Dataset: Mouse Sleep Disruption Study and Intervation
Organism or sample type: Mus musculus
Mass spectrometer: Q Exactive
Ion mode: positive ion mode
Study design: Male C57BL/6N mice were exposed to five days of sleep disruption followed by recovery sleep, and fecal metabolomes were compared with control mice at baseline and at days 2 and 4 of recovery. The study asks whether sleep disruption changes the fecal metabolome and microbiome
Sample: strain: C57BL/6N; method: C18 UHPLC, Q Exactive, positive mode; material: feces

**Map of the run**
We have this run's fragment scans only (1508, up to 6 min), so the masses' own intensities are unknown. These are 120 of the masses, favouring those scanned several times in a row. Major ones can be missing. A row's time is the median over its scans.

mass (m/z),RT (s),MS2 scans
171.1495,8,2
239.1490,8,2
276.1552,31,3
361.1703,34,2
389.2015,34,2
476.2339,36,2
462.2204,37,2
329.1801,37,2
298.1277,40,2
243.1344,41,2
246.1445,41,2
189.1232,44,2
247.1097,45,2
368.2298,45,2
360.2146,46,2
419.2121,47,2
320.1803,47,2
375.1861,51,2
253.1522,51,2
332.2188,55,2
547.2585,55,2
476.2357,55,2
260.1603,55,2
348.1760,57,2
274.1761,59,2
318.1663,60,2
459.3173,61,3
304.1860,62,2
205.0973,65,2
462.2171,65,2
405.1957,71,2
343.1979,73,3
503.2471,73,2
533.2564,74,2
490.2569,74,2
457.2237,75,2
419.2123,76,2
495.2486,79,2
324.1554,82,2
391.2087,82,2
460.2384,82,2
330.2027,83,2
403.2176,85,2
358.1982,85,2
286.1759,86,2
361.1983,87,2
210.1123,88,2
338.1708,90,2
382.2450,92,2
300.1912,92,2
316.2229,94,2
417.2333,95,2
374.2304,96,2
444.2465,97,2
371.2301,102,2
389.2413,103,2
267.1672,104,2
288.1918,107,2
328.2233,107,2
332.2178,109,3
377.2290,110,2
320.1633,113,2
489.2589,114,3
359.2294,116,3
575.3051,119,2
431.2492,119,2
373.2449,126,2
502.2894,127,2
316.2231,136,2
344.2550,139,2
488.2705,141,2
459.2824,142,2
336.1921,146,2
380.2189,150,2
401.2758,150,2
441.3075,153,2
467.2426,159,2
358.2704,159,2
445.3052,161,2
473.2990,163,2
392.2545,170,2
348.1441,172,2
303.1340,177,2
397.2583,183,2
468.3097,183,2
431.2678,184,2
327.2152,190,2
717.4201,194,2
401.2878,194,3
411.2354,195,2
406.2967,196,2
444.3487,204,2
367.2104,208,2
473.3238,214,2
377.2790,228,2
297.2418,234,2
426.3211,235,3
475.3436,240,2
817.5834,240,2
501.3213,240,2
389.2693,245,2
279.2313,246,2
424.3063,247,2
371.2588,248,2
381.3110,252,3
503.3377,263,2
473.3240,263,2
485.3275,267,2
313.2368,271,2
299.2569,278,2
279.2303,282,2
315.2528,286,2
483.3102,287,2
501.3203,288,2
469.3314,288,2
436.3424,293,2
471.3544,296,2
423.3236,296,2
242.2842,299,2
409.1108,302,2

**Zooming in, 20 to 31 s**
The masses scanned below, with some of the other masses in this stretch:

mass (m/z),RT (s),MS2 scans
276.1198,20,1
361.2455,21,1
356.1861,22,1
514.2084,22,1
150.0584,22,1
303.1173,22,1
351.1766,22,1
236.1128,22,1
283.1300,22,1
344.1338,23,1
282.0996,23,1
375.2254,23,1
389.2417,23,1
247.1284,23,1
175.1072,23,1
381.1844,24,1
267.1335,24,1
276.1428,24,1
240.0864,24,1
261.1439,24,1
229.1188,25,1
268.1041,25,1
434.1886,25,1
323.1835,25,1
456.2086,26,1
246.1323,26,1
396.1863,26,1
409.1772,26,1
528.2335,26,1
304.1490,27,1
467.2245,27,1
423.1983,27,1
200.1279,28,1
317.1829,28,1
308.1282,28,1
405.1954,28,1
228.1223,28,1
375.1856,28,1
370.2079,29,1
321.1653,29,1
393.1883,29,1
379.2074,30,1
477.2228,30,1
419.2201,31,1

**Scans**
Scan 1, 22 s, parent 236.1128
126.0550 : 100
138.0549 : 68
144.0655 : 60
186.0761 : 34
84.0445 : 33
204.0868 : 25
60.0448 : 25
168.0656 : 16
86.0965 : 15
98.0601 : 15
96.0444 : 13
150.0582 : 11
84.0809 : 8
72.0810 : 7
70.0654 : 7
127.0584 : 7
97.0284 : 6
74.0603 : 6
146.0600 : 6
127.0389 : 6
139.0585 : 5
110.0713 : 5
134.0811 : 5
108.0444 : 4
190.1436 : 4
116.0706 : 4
Likely Methyl 2-acetamido-2-deoxy-glucopyranoside, COC1OC(CO)C(O)C(O)C1NC(C)=O or a close isomer (C9H17NO6, [M+H]+). (p = 0.83). Likely class: Organooxygen compounds.
Annotated peaks:
- 60.0448 C2H6NO+ (C7H12O5 lost)
- 70.0654 C4H8N+ (C5H10O6 lost)
- 72.0810 C4H10N+ (C5H8O6 lost)
- 74.0603 C3H8NO+ (C6H10O5 lost)
- 84.0445 C4H6NO+ (C5H12O5 lost)
- 84.0809 C5H10N+ (C4H8O6 lost)
- 86.0965 C5H12N+ (C4H6O6 lost)
- 96.0444 C5H6NO+
- 97.0284 C5H5O2+
- 98.0601 C5H8NO+ (C4H10O5 lost)
- 108.0444 C6H6NO+
- 116.0706 C5H10NO2+ (C4H8O4 lost)
- 126.0550 C6H8NO2+
- 127.0389 C6H7O3+
- 134.0811 C5H12NO3+ (C4H6O3 lost)
- 138.0549 C7H8NO2+
- 144.0655 C6H10NO3+ (C3H8O3 lost)
- 146.0600 C9H8NO+
- 168.0656 C8H10NO3+
- 186.0761 C8H12NO4+
- 204.0868 C8H14NO5+ (CH4O lost)
Possible structures for C9H17NO6 [M+H]+ (probability):
- Methyl 2-acetamido-2-deoxy-glucopyranoside, COC1OC(CO)C(O)C(O)C1NC(C)=O, p=29%
- COC1OC(CO)C(O)C(NC(C)=O)C1O, p=4%
- COC1OC(C(O)CO)C(O)C1NC(C)=O, p=3%
- none of these, p=64%

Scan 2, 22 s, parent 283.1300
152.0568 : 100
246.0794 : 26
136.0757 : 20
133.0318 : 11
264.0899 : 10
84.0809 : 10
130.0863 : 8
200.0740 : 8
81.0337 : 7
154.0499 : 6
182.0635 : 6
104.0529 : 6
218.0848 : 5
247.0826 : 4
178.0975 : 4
Tentative composition C13H19N2O5+. This scan alone may not settle the call.

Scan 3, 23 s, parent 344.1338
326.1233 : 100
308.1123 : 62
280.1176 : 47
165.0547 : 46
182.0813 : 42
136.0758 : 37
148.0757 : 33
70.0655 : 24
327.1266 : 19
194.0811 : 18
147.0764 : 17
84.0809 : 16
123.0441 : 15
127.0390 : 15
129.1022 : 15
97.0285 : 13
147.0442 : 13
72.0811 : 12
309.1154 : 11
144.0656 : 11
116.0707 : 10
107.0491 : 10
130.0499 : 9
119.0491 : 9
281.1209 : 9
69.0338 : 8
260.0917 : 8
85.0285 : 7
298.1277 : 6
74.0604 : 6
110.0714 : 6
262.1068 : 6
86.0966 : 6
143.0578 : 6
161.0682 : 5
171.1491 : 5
Likely N-Fructosyl tyrosine, O=C(O)C(Cc1ccc(O)cc1)NCC1(O)OC(CO)C(O)C1O or a close isomer (C15H21NO8, [M+H]+). (p = 0.88). Likely class: Carboxylic acids and derivatives.
Annotated peaks:
- 69.0338 C4H5O+
- 70.0655 C4H8N+
- 72.0811 C4H10N+
- 74.0604 C3H8NO+
- 84.0809 C5H10N+
- 85.0285 C4H5O2+
- 86.0966 C5H12N+
- 97.0285 C5H5O2+
- 107.0491 C7H7O+
- 116.0707 C5H10NO2+
- 119.0491 C8H7O+
- 123.0441 C7H7O2+
- 127.0390 C6H7O3+
- 130.0499 C5H8NO3+
- 136.0758 C8H10NO+
- 144.0656 C6H10NO3+
- 147.0442 C9H7O2+ (C6H15NO6 lost)
- 148.0757 C9H10NO+ (C6H12O7 lost)
- 165.0547 C9H9O3+ (C6H13NO5 lost)
- 182.0813 C9H12NO3+ (C6H10O5 lost)
- 194.0811 C10H12NO3+ (C5H10O5 lost)
- 260.0917 C14H14NO4+
- 262.1068 C14H16NO4+
- 280.1176 C14H18NO5+ (CH2O2 + H2O lost)
- 298.1277 C14H20NO6+ (CH2O2 lost)
- 308.1123 C15H18NO6+ (2 H2O lost)
- 326.1233 C15H20NO7+ (H2O lost)
Possible structures for C15H21NO8 [M+H]+ (probability):
- N-Fructosyl tyrosine, O=C(O)C(Cc1ccc(O)cc1)NCC1(O)OC(CO)C(O)C1O, p=27%
- N-(1-deoxy-fructopyranos-1-yl)-tyrosine betaine, O=C(O)C(Cc1ccc(O)cc1)NCC1(O)OCC(O)C(O)C1O, p=15%
- O=C(O)C(Cc1ccc(O)cc1)NCC(=O)C(O)C(O)C(O)CO, p=3%
- none of these, p=55%

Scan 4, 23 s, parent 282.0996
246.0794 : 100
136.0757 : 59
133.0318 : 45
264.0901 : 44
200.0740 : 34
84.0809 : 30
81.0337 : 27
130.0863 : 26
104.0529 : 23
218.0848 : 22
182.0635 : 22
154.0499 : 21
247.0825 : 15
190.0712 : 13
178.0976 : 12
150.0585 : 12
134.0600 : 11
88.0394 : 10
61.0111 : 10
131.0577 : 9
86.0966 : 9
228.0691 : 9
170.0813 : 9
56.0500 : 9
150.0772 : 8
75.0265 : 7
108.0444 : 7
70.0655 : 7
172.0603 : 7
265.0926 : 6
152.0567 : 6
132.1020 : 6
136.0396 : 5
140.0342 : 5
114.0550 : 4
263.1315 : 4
Ion C10H20NO6S+, likely [M+H]+ of C10H19NO6S; structure open. (p = 0.86).
Annotated peaks:
- 56.0500 C3H6N+
- 61.0111 C2H5S+
- 70.0655 C4H8N+
- 75.0265 C3H7S+
- 81.0337 C5H5O+
- 84.0809 C5H10N+ (C5H10O6S lost)
- 86.0966 C5H12N+ (C5H8O6S lost)
- 88.0394 C3H6NO2+ (C7H14O4S lost)
- 104.0529 C4H10NS+ (C6H10O6 lost)
- 108.0444 C6H6NO+
- 114.0550 C5H8NO2+ (C5H12O4S lost)
- 130.0863 C6H12NO2+ (C4H8O4S lost)
- 132.1020 C6H14NO2+ (C4H6O4S lost)
- 133.0318 C5H9O2S+ (C5H11NO4 lost)
- 134.0600 C8H8NO+
- 136.0396 C7H6NO2+
- 136.0757 C8H10NO+
- 140.0342 C6H6NO3+
- 150.0585 C5H12NO2S+ (C5H8O4 lost)
- 150.0772 C5H12NO4+ (C5H8O2S lost)
- 154.0499 C7H8NO3+
- 170.0813 C8H12NO3+
- 172.0603 C7H10NO4+
- 182.0635 C9H12NOS+
- 190.0712 C7H12NO5+ (C3H8OS lost)
- 200.0740 C9H14NO2S+
- 218.0848 C9H16NO3S+ (CH2O2 + H2O lost)
- 228.0691 C10H14NO3S+ (3 H2O lost)
- 246.0794 C10H16NO4S+ (2 H2O lost)
- 264.0901 C10H18NO5S+ (H2O lost)
Possible structures for C10H19NO6S [M+H]+ (probability):
- CSCCC(NCC(=O)C(O)C(O)CO)C(=O)O, p=12%
- none of these, p=88%

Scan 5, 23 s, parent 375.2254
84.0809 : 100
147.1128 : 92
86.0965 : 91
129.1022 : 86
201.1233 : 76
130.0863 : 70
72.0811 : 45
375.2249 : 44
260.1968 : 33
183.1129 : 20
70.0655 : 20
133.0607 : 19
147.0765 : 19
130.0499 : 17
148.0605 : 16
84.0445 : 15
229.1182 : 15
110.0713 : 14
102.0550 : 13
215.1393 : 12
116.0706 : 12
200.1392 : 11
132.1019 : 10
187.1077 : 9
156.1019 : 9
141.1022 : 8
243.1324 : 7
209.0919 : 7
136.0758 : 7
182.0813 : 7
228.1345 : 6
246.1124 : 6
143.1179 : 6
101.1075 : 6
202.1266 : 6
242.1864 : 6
Ion C16H31N4O6+, likely [M+H]+ of C16H30N4O6; structure open. (p = 0.90). Likely class: Polypeptides.
Annotated peaks:
- 70.0655 C4H8N+
- 72.0811 C4H10N+
- 84.0445 C4H6NO+
- 84.0809 C5H10N+
- 86.0965 C5H12N+
- 101.1075 C5H13N2+
- 102.0550 C4H8NO2+
- 110.0713 C5H8N3+
- 116.0706 C5H10NO2+
- 129.1022 C6H13N2O+
- 130.0499 C5H8NO3+
- 130.0863 C6H12NO2+
- 132.1019 C6H14NO2+
- 133.0607 C4H9N2O3+
- 136.0758 C8H10NO+
- 141.1022 C7H13N2O+
- 143.1179 C7H15N2O+
- 147.0765 C5H11N2O3+
- 147.1128 C6H15N2O2+
- 148.0605 C5H10NO4+
- 156.1019 C8H14NO2+
- 182.0813 C9H12NO3+ (C7H19N3O3 lost)
- 183.1129 C9H15N2O2+ (C7H16N2O4 lost)
- 187.1077 C8H15N2O3+ (C8H16N2O3 lost)
- 200.1392 C9H18N3O2+ (C7H13NO4 lost)
- 201.1233 C9H17N2O3+ (C7H14N2O3 lost)
- 215.1393 C10H19N2O3+ (C6H12N2O3 lost)
- 228.1345 C10H18N3O3+ (C6H13NO3 lost)
- 229.1182 C10H17N2O4+ (C6H14N2O2 lost)
- 242.1864 C12H24N3O2+ (C4H7NO4 lost)
- 246.1124 C14H16NO3+
- 260.1968 C12H26N3O3+ (C4H5NO3 lost)
- 375.2249 precursor
Possible structures for C16H30N4O6 [M+H]+ (probability):
- aspartylleucyllysine, CC(C)CC(NC(=O)C(N)CC(=O)O)C(=O)NC(CCCCN)C(=O)O, p=27%
- aspartylisoleucyllysine, CCC(C)C(NC(=O)C(N)CC(=O)O)C(=O)NC(CCCCN)C(=O)O, p=6%
- leucylaspartyllysine, CC(C)CC(N)C(=O)NC(CC(=O)O)C(=O)NC(CCCCN)C(=O)O, p=4%
- none of these, p=63%

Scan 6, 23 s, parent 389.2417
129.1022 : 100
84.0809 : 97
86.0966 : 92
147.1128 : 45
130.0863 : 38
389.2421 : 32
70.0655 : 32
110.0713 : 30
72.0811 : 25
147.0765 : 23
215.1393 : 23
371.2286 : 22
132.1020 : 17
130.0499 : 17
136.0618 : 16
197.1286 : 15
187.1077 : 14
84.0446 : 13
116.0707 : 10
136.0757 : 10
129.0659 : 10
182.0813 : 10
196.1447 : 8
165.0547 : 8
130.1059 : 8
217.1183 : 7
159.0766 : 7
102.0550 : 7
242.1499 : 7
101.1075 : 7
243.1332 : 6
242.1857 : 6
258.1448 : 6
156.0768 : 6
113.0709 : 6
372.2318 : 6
Tentatively glutamylleucyllysine, CC(C)CC(NC(=O)C(N)CCC(=O)O)C(=O)NC(CCCCN)C(=O)O or a related isomer (C17H32N4O6, [M+H]+). (p = 0.52). Likely class: Polypeptides.
Annotated peaks:
- 70.0655 C4H8N+
- 72.0811 C4H10N+
- 84.0446 C4H6NO+
- 84.0809 C5H10N+
- 86.0966 C5H12N+
- 101.1075 C5H13N2+
- 102.0550 C4H8NO2+
- 110.0713 C5H8N3+
- 113.0709 C5H9N2O+
- 116.0707 C5H10NO2+
- 129.0659 C5H9N2O2+
- 129.1022 C6H13N2O+
- 130.0499 C5H8NO3+
- 130.0863 C6H12NO2+
- 132.1020 C6H14NO2+
- 136.0757 C8H10NO+
- 147.0765 C5H11N2O3+
- 147.1128 C6H15N2O2+
- 156.0768 C6H10N3O2+
- 159.0766 C6H11N2O3+
- 165.0547 C9H9O3+
- 182.0813 C9H12NO3+
- 187.1077 C8H15N2O3+
- 196.1447 C10H18N3O+ (C7H15NO5 lost)
- 197.1286 C10H17N2O2+ (C7H16N2O4 lost)
- 215.1393 C10H19N2O3+ (C7H14N2O3 lost)
- 217.1183 C9H17N2O4+ (C8H16N2O2 lost)
- 242.1499 C11H20N3O3+ (C6H13NO3 lost)
- 242.1857 C12H24N3O2+ (C5H9NO4 lost)
- 243.1332 C11H19N2O4+ (C6H14N2O2 lost)
- 258.1448 C11H20N3O4+ (C6H13NO2 lost)
- 371.2286 C17H31N4O5+ (H2O lost)
- 389.2421 precursor
Possible structures for C17H32N4O6 [M+H]+ (probability):
- glutamylleucyllysine, CC(C)CC(NC(=O)C(N)CCC(=O)O)C(=O)NC(CCCCN)C(=O)O, p=21%
- leucylglutamyllysine, CC(C)CC(N)C(=O)NC(CCC(=O)O)C(=O)NC(CCCCN)C(=O)O, p=9%
- glutamylisoleucyllysine, CCC(C)C(NC(=O)C(N)CCC(=O)O)C(=O)NC(CCCCN)C(=O)O, p=6%
- IEK, CCC(C)C(N)C(=O)NC(CCC(=O)O)C(=O)NC(CCCCN)C(=O)O, p=4%
- none of these, p=60%

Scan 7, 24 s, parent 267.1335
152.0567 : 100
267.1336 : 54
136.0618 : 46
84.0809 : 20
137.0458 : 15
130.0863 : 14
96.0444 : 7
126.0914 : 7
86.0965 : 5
Tentative composition C13H19N2O4+. This scan alone may not settle the call.

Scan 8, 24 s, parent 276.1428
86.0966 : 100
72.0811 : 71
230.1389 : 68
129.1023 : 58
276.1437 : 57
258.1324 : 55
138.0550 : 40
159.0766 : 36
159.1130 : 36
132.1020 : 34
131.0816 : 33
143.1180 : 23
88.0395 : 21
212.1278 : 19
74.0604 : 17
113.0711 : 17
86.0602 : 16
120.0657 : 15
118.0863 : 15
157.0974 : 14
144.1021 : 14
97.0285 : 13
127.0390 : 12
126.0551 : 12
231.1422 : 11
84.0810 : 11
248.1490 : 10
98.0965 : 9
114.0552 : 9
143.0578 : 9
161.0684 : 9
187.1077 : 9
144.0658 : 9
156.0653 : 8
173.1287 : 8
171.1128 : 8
Tentative composition C12H22NO6+. This scan alone may not settle the call. (p = 0.77).
Annotated peaks:
- 72.0811 C4H10N+
- 74.0604 C3H8NO+
- 84.0810 C5H10N+ (C7H12O6 lost)
- 86.0602 C4H8NO+ (C8H14O5 lost)
- 86.0966 C5H12N+ (C7H10O6 lost)
- 88.0395 C3H6NO2+ (C9H16O4 lost)
- 97.0285 C5H5O2+ (C7H17NO4 lost)
- 98.0965 C6H12N+ (C6H10O6 lost)
- 114.0552 C5H8NO2+ (C7H14O4 lost)
- 118.0863 C5H12NO2+ (C7H10O4 lost)
- 126.0551 C6H8NO2+ (C6H14O4 lost)
- 127.0390 C6H7O3+ (C6H15NO3 lost)
- 132.1020 C6H14NO2+ (C6H8O4 lost)
- 138.0550 C7H8NO2+
- 144.0658 C6H10NO3+ (C6H12O3 lost)
- 144.1021 C7H14NO2+ (C5H8O4 lost)
- 156.0653 C7H10NO3+ (C5H12O3 lost)
- 212.1278 C11H18NO3+ (CH2O2 + H2O lost)
- 230.1389 C11H20NO4+ (CH2O2 lost)
- 248.1490 C11H22NO5+ (CO lost)
- 258.1324 C12H20NO5+ (H2O lost)
- 276.1437 precursor

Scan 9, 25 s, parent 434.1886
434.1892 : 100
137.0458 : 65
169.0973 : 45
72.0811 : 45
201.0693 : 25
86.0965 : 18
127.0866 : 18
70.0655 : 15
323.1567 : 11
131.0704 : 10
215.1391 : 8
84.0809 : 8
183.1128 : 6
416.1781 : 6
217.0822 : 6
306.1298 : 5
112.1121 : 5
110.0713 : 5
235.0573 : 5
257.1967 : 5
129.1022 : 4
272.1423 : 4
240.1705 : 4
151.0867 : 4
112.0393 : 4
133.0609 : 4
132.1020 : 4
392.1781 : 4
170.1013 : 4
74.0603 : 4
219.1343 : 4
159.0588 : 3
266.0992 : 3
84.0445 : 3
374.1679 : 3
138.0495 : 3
Ion C17H32N5O4S2+, likely [M+H]+ of C17H31N5O4S2; structure open. This scan alone may not settle the call. (p = 0.81).
Annotated peaks:
- 70.0655 C4H8N+
- 72.0811 C4H10N+
- 74.0603 C3H8NO+
- 84.0445 C4H6NO+
- 84.0809 C5H10N+
- 86.0965 C5H12N+
- 110.0713 C5H8N3+
- 112.0393 C5H6NO2+
- 112.1121 C7H14N+
- 127.0866 C6H11N2O+
- 129.1022 C6H13N2O+
- 131.0704 C6H11O3+
- 132.1020 C6H14NO2+
- 133.0609 C4H9N2O3+
- 151.0867 C8H11N2O+
- 159.0588 C6H11N2OS+
- 169.0973 C8H13N2O2+
- 183.1128 C9H15N2O2+
- 215.1391 C10H19N2O3+
- 217.0822 C9H17N2S2+
- 219.1343 C9H19N2O4+
- 240.1705 C12H22N3O2+ (C5H10N2O2S2 lost)
- 257.1967 C12H25N4O2+ (C5H7NO2S2 lost)
- 266.0992 C9H20N3O2S2+ (C8H12N2O2 lost)
- 272.1423 C12H22N3O2S+ (C5H10N2O2S lost)
- 306.1298 C12H24N3O2S2+ (C5H8N2O2 lost)
- 323.1567 C12H27N4O2S2+ (C5H5NO2 lost)
- 374.1679 C15H28N5O2S2+ (C2H4O2 lost)
- 392.1781 C15H30N5O3S2+ (C2H2O lost)
- 416.1781 C17H30N5O3S2+ (H2O lost)
- 434.1892 precursor

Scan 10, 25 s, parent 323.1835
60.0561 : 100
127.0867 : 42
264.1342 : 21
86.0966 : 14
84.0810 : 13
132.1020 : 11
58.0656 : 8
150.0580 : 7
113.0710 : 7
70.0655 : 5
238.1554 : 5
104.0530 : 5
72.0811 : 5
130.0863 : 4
Tentative composition C14H23N6O3+. (p = 0.58).
Annotated peaks:
- 58.0656 C3H8N+
- 70.0655 C4H8N+
- 72.0811 C4H10N+
- 84.0810 C5H10N+
- 86.0966 C5H12N+
- 113.0710 C5H9N2O+
- 127.0867 C6H11N2O+ (C8H12N4O2 lost)
- 130.0863 C6H12NO2+ (C8H11N5O lost)
- 132.1020 C6H14NO2+ (C8H9N5O lost)
- 238.1554 C12H20N3O2+ (C2H3N3O lost)
- 264.1342 C13H18N3O3+ (CH5N3 lost)

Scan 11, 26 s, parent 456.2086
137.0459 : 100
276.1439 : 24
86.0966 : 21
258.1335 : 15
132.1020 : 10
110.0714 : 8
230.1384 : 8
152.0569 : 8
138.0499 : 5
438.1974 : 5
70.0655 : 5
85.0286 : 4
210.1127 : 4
Ion C18H34NO12+, likely [M+H]+ of C18H33NO12; structure open.

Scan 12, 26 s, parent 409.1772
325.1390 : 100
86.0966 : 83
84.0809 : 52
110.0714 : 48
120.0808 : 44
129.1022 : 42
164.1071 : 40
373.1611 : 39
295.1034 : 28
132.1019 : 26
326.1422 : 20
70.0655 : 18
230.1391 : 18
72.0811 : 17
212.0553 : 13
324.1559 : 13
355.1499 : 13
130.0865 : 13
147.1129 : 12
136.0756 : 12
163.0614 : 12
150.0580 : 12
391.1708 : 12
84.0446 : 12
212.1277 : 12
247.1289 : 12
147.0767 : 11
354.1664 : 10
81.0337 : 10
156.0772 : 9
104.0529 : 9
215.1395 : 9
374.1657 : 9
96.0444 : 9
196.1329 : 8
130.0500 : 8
Small ions: 147.1129 C6H15N2O2+, 130.0500 C5H8NO3+, 86.0966 C5H12N+, 84.0809 C5H10N+, 84.0446 C4H6NO+, 72.0811 C4H10N+, 70.0655 C4H8N+. Often a marker: 86.0966 (leucine or isoleucine immonium), 84.0809 (lysine or pipecolate immonium), 70.0655 (proline immonium); isomers are possible. Formula: undetermined. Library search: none.

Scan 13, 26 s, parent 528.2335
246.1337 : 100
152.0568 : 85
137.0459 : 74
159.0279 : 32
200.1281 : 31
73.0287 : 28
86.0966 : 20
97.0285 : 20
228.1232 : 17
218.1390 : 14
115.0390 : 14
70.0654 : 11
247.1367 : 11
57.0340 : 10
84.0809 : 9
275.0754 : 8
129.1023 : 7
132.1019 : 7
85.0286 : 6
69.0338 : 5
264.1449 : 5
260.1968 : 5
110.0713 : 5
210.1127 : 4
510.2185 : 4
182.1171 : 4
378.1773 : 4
Small ions: 115.0390 C5H7O3+, 86.0966 C5H12N+, 85.0286 C4H5O2+, 84.0809 C5H10N+, 73.0287 C3H5O2+, 70.0654 C4H8N+, 57.0340 C3H5O+. Often a marker: 86.0966 (leucine or isoleucine immonium); isomers are possible. Formula: undetermined. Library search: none.

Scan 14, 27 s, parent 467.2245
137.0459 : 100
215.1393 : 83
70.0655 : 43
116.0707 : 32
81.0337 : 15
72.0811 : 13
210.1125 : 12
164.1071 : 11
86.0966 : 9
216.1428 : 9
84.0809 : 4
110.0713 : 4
Small ions: 116.0707 C5H10NO2+, 86.0966 C5H12N+, 72.0811 C4H10N+, 70.0655 C4H8N+. Often a marker: 70.0655 (proline immonium); isomers are possible. Formula: undetermined. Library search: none.

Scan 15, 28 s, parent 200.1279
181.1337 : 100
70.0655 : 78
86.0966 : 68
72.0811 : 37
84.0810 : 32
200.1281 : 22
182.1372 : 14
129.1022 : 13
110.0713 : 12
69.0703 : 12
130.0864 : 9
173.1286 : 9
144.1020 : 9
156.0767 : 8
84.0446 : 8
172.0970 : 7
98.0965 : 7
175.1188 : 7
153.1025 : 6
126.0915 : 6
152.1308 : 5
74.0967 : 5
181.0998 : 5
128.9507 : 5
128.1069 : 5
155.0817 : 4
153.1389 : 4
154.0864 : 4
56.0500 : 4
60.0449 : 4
Composition C10H18NO3+; not identified further. (p = 1.00).
Annotated peaks:
- 56.0500 C3H6N+ (C7H12O3 lost)
- 60.0449 C2H6NO+ (C8H12O2 lost)
- 69.0703 C5H9+ (C5H9NO3 lost)
- 70.0655 C4H8N+ (C6H10O3 lost)
- 72.0811 C4H10N+ (C6H8O3 lost)
- 74.0967 C4H12N+ (C6H6O3 lost)
- 84.0446 C4H6NO+ (C6H12O2 lost)
- 84.0810 C5H10N+ (C5H8O3 lost)
- 86.0966 C5H12N+ (C5H6O3 lost)
- 98.0965 C6H12N+ (C4H6O3 lost)
- 126.0915 C7H12NO+ (C3H6O2 lost)
- 128.1069 C7H14NO+ (C3H4O2 lost)
- 130.0864 C6H12NO2+ (C4H6O lost)
- 144.1020 C7H14NO2+ (C3H4O lost)
- 154.0864 C8H12NO2+ (C2H6O lost)
- 172.0970 C8H14NO3+ (C2H4 lost)
- 200.1281 precursor

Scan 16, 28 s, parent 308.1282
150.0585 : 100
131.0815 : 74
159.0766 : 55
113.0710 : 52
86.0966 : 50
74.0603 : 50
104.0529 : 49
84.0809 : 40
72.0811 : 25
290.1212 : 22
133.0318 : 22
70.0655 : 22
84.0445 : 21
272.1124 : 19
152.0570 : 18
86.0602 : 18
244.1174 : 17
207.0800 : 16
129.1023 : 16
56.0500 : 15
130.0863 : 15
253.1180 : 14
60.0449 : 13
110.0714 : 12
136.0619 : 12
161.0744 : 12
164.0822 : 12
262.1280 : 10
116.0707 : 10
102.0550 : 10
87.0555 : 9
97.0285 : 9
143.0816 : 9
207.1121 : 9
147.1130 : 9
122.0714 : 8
Ion C11H22N3O5S+, likely [M+H]+ of C11H21N3O5S; structure open. (p = 1.00).
Annotated peaks:
- 56.0500 C3H6N+
- 60.0449 C2H6NO+
- 70.0655 C4H8N+
- 72.0811 C4H10N+
- 74.0603 C3H8NO+
- 84.0445 C4H6NO+
- 84.0809 C5H10N+
- 86.0602 C4H8NO+
- 86.0966 C5H12N+
- 87.0555 C3H7N2O+
- 97.0285 C5H5O2+
- 102.0550 C4H8NO2+
- 104.0529 C4H10NS+
- 110.0714 C5H8N3+ (C6H14O5S lost)
- 113.0710 C5H9N2O+ (C6H13NO4S lost)
- 116.0707 C5H10NO2+ (C6H12N2O3S lost)
- 122.0714 C6H8N3+
- 129.1023 C6H13N2O+ (C5H9NO4S lost)
- 130.0863 C6H12NO2+ (C5H10N2O3S lost)
- 131.0815 C5H11N2O2+ (C6H11NO3S lost)
- 133.0318 C5H9O2S+ (C6H13N3O3 lost)
- 143.0816 C6H11N2O2+ (C5H11NO3S lost)
- 147.1130 C6H15N2O2+ (C5H7NO3S lost)
- 150.0585 C5H12NO2S+ (C6H10N2O3 lost)
- 159.0766 C6H11N2O3+ (C5H11NO2S lost)
- 161.0744 C6H13N2OS+ (C5H9NO4 lost)
- 164.0822 C8H10N3O+
- 207.0800 C7H15N2O3S+ (C4H7NO2 lost)
- 207.1121 C11H15N2O2+
- 244.1174 C11H18NO5+ (H4N2S lost)
Possible structures for C11H21N3O5S [M+H]+ (probability):
- Thr-Gly-Met, CSCCC(NC(=O)CNC(=O)C(N)C(C)O)C(=O)O, p=7%
- Gly-Thr-Met, CSCCC(NC(=O)C(NC(=O)CN)C(C)O)C(=O)O, p=4%
- none of these, p=89%

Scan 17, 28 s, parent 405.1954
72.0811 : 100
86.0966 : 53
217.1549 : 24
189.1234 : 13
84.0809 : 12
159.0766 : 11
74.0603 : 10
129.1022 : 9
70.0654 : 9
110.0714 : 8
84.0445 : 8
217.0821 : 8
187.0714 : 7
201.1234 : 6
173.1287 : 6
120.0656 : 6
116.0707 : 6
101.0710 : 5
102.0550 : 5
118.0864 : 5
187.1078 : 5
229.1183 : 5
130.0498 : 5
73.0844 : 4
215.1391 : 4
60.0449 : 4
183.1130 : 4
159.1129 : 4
Ion C16H29N4O8+, likely [M+H]+ of C16H28N4O8; structure open. (p = 0.87).
Annotated peaks:
- 60.0449 C2H6NO+
- 70.0654 C4H8N+
- 72.0811 C4H10N+
- 74.0603 C3H8NO+
- 84.0445 C4H6NO+
- 84.0809 C5H10N+
- 86.0966 C5H12N+
- 101.0710 C4H9N2O+
- 102.0550 C4H8NO2+
- 110.0714 C5H8N3+
- 116.0707 C5H10NO2+
- 118.0864 C5H12NO2+
- 129.1022 C6H13N2O+
- 130.0498 C5H8NO3+
- 159.0766 C6H11N2O3+
- 159.1129 C7H15N2O2+
- 173.1287 C8H17N2O2+
- 183.1130 C9H15N2O2+
- 187.0714 C7H11N2O4+
- 187.1078 C8H15N2O3+
- 189.1234 C8H17N2O3+
- 201.1234 C9H17N2O3+
- 215.1391 C10H19N2O3+ (C6H10N2O5 lost)
- 217.0821 C8H13N2O5+ (C8H16N2O3 lost)
- 217.1549 C10H21N2O3+ (C6H8N2O5 lost)
- 229.1183 C10H17N2O4+ (C6H12N2O4 lost)

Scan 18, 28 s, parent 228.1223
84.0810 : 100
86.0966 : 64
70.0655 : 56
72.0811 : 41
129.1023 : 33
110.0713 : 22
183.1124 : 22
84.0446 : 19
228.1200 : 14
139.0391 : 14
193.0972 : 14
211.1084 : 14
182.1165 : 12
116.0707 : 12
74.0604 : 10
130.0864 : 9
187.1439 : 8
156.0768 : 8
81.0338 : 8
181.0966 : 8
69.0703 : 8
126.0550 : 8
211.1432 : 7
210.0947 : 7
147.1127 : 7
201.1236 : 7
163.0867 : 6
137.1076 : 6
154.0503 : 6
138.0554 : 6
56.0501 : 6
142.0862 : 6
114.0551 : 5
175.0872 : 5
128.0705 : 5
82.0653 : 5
Tentative composition C11H18NO4+. (p = 0.59).
Annotated peaks:
- 56.0501 C3H6N+ (C8H12O4 lost)
- 69.0703 C5H9+ (C6H9NO4 lost)
- 70.0655 C4H8N+ (C7H10O4 lost)
- 72.0811 C4H10N+ (C7H8O4 lost)
- 74.0604 C3H8NO+ (C8H10O3 lost)
- 81.0338 C5H5O+ (C6H13NO3 lost)
- 82.0653 C5H8N+ (C6H10O4 lost)
- 84.0446 C4H6NO+ (C7H12O3 lost)
- 84.0810 C5H10N+ (C6H8O4 lost)
- 86.0966 C5H12N+ (C6H6O4 lost)
- 114.0551 C5H8NO2+ (C6H10O2 lost)
- 116.0707 C5H10NO2+ (C6H8O2 lost)
- 126.0550 C6H8NO2+ (C5H10O2 lost)
- 128.0705 C6H10NO2+ (C5H8O2 lost)
- 130.0864 C6H12NO2+ (C5H6O2 lost)
- 138.0554 C7H8NO2+ (C4H10O2 lost)
- 139.0391 C7H7O3+ (C4H11NO lost)
- 142.0862 C7H12NO2+ (C4H6O2 lost)
- 154.0503 C7H8NO3+ (C4H10O lost)
- 182.1165 C10H16NO2+ (CH2O2 lost)

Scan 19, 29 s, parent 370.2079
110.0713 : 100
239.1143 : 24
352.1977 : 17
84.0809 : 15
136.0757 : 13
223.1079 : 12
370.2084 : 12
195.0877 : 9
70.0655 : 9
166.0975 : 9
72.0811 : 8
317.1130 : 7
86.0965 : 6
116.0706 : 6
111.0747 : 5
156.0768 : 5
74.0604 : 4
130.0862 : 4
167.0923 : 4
Ion C16H28N5O5+, likely [M+H]+ of C16H27N5O5; structure open. (p = 0.72).
Annotated peaks:
- 70.0655 C4H8N+
- 72.0811 C4H10N+
- 74.0604 C3H8NO+
- 84.0809 C5H10N+
- 86.0965 C5H12N+
- 110.0713 C5H8N3+
- 116.0706 C5H10NO2+
- 130.0862 C6H12NO2+
- 136.0757 C8H10NO+
- 156.0768 C6H10N3O2+
- 166.0975 C8H12N3O+
- 195.0877 C8H11N4O2+ (C8H17NO3 lost)
- 223.1079 C11H15N2O3+ (C5H13N3O2 lost)
- 239.1143 C10H15N4O3+ (C6H13NO2 lost)
- 352.1977 C16H26N5O4+ (H2O lost)
- 370.2084 precursor

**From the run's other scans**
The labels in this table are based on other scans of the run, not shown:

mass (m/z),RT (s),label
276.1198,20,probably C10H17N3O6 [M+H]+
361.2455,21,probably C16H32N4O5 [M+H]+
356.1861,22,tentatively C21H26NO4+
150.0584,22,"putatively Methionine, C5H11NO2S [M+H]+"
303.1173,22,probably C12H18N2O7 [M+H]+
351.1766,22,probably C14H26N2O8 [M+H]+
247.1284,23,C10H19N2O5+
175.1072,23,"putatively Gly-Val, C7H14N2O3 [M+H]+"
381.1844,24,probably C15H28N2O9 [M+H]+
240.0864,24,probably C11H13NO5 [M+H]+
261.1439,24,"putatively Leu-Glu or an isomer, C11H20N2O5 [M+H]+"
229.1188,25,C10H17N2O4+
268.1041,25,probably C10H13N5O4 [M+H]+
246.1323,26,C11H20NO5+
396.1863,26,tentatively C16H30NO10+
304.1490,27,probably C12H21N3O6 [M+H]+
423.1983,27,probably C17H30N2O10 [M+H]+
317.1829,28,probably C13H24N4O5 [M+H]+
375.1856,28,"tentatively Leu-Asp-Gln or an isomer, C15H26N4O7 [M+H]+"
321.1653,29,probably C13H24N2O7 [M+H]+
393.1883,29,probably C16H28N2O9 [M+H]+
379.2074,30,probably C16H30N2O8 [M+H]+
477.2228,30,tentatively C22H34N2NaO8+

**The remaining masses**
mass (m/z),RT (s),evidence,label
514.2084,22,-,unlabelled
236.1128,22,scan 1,"likely Methyl 2-acetamido-2-deoxy-glucopyranoside or an isomer, C9H17NO6 [M+H]+"
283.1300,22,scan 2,tentatively C13H19N2O5+
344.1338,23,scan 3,"likely N-Fructosyl tyrosine or an isomer, C15H21NO8 [M+H]+"
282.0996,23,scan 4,probably C10H19NO6S [M+H]+
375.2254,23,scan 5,probably C16H30N4O6 [M+H]+
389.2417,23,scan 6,"tentatively glutamylleucyllysine or an isomer, C17H32N4O6 [M+H]+"
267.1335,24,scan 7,tentatively C13H19N2O4+
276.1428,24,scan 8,tentatively C12H22NO6+
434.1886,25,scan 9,probably C17H31N5O4S2 [M+H]+
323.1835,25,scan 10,tentatively C14H23N6O3+
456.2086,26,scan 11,probably C18H33NO12 [M+H]+
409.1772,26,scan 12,unlabelled
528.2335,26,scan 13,unlabelled
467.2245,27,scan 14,unlabelled
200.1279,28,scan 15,C10H18NO3+
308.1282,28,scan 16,probably C11H21N3O5S [M+H]+
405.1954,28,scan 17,probably C16H28N4O8 [M+H]+
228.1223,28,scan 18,tentatively C11H18NO4+
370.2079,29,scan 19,probably C16H27N5O5 [M+H]+
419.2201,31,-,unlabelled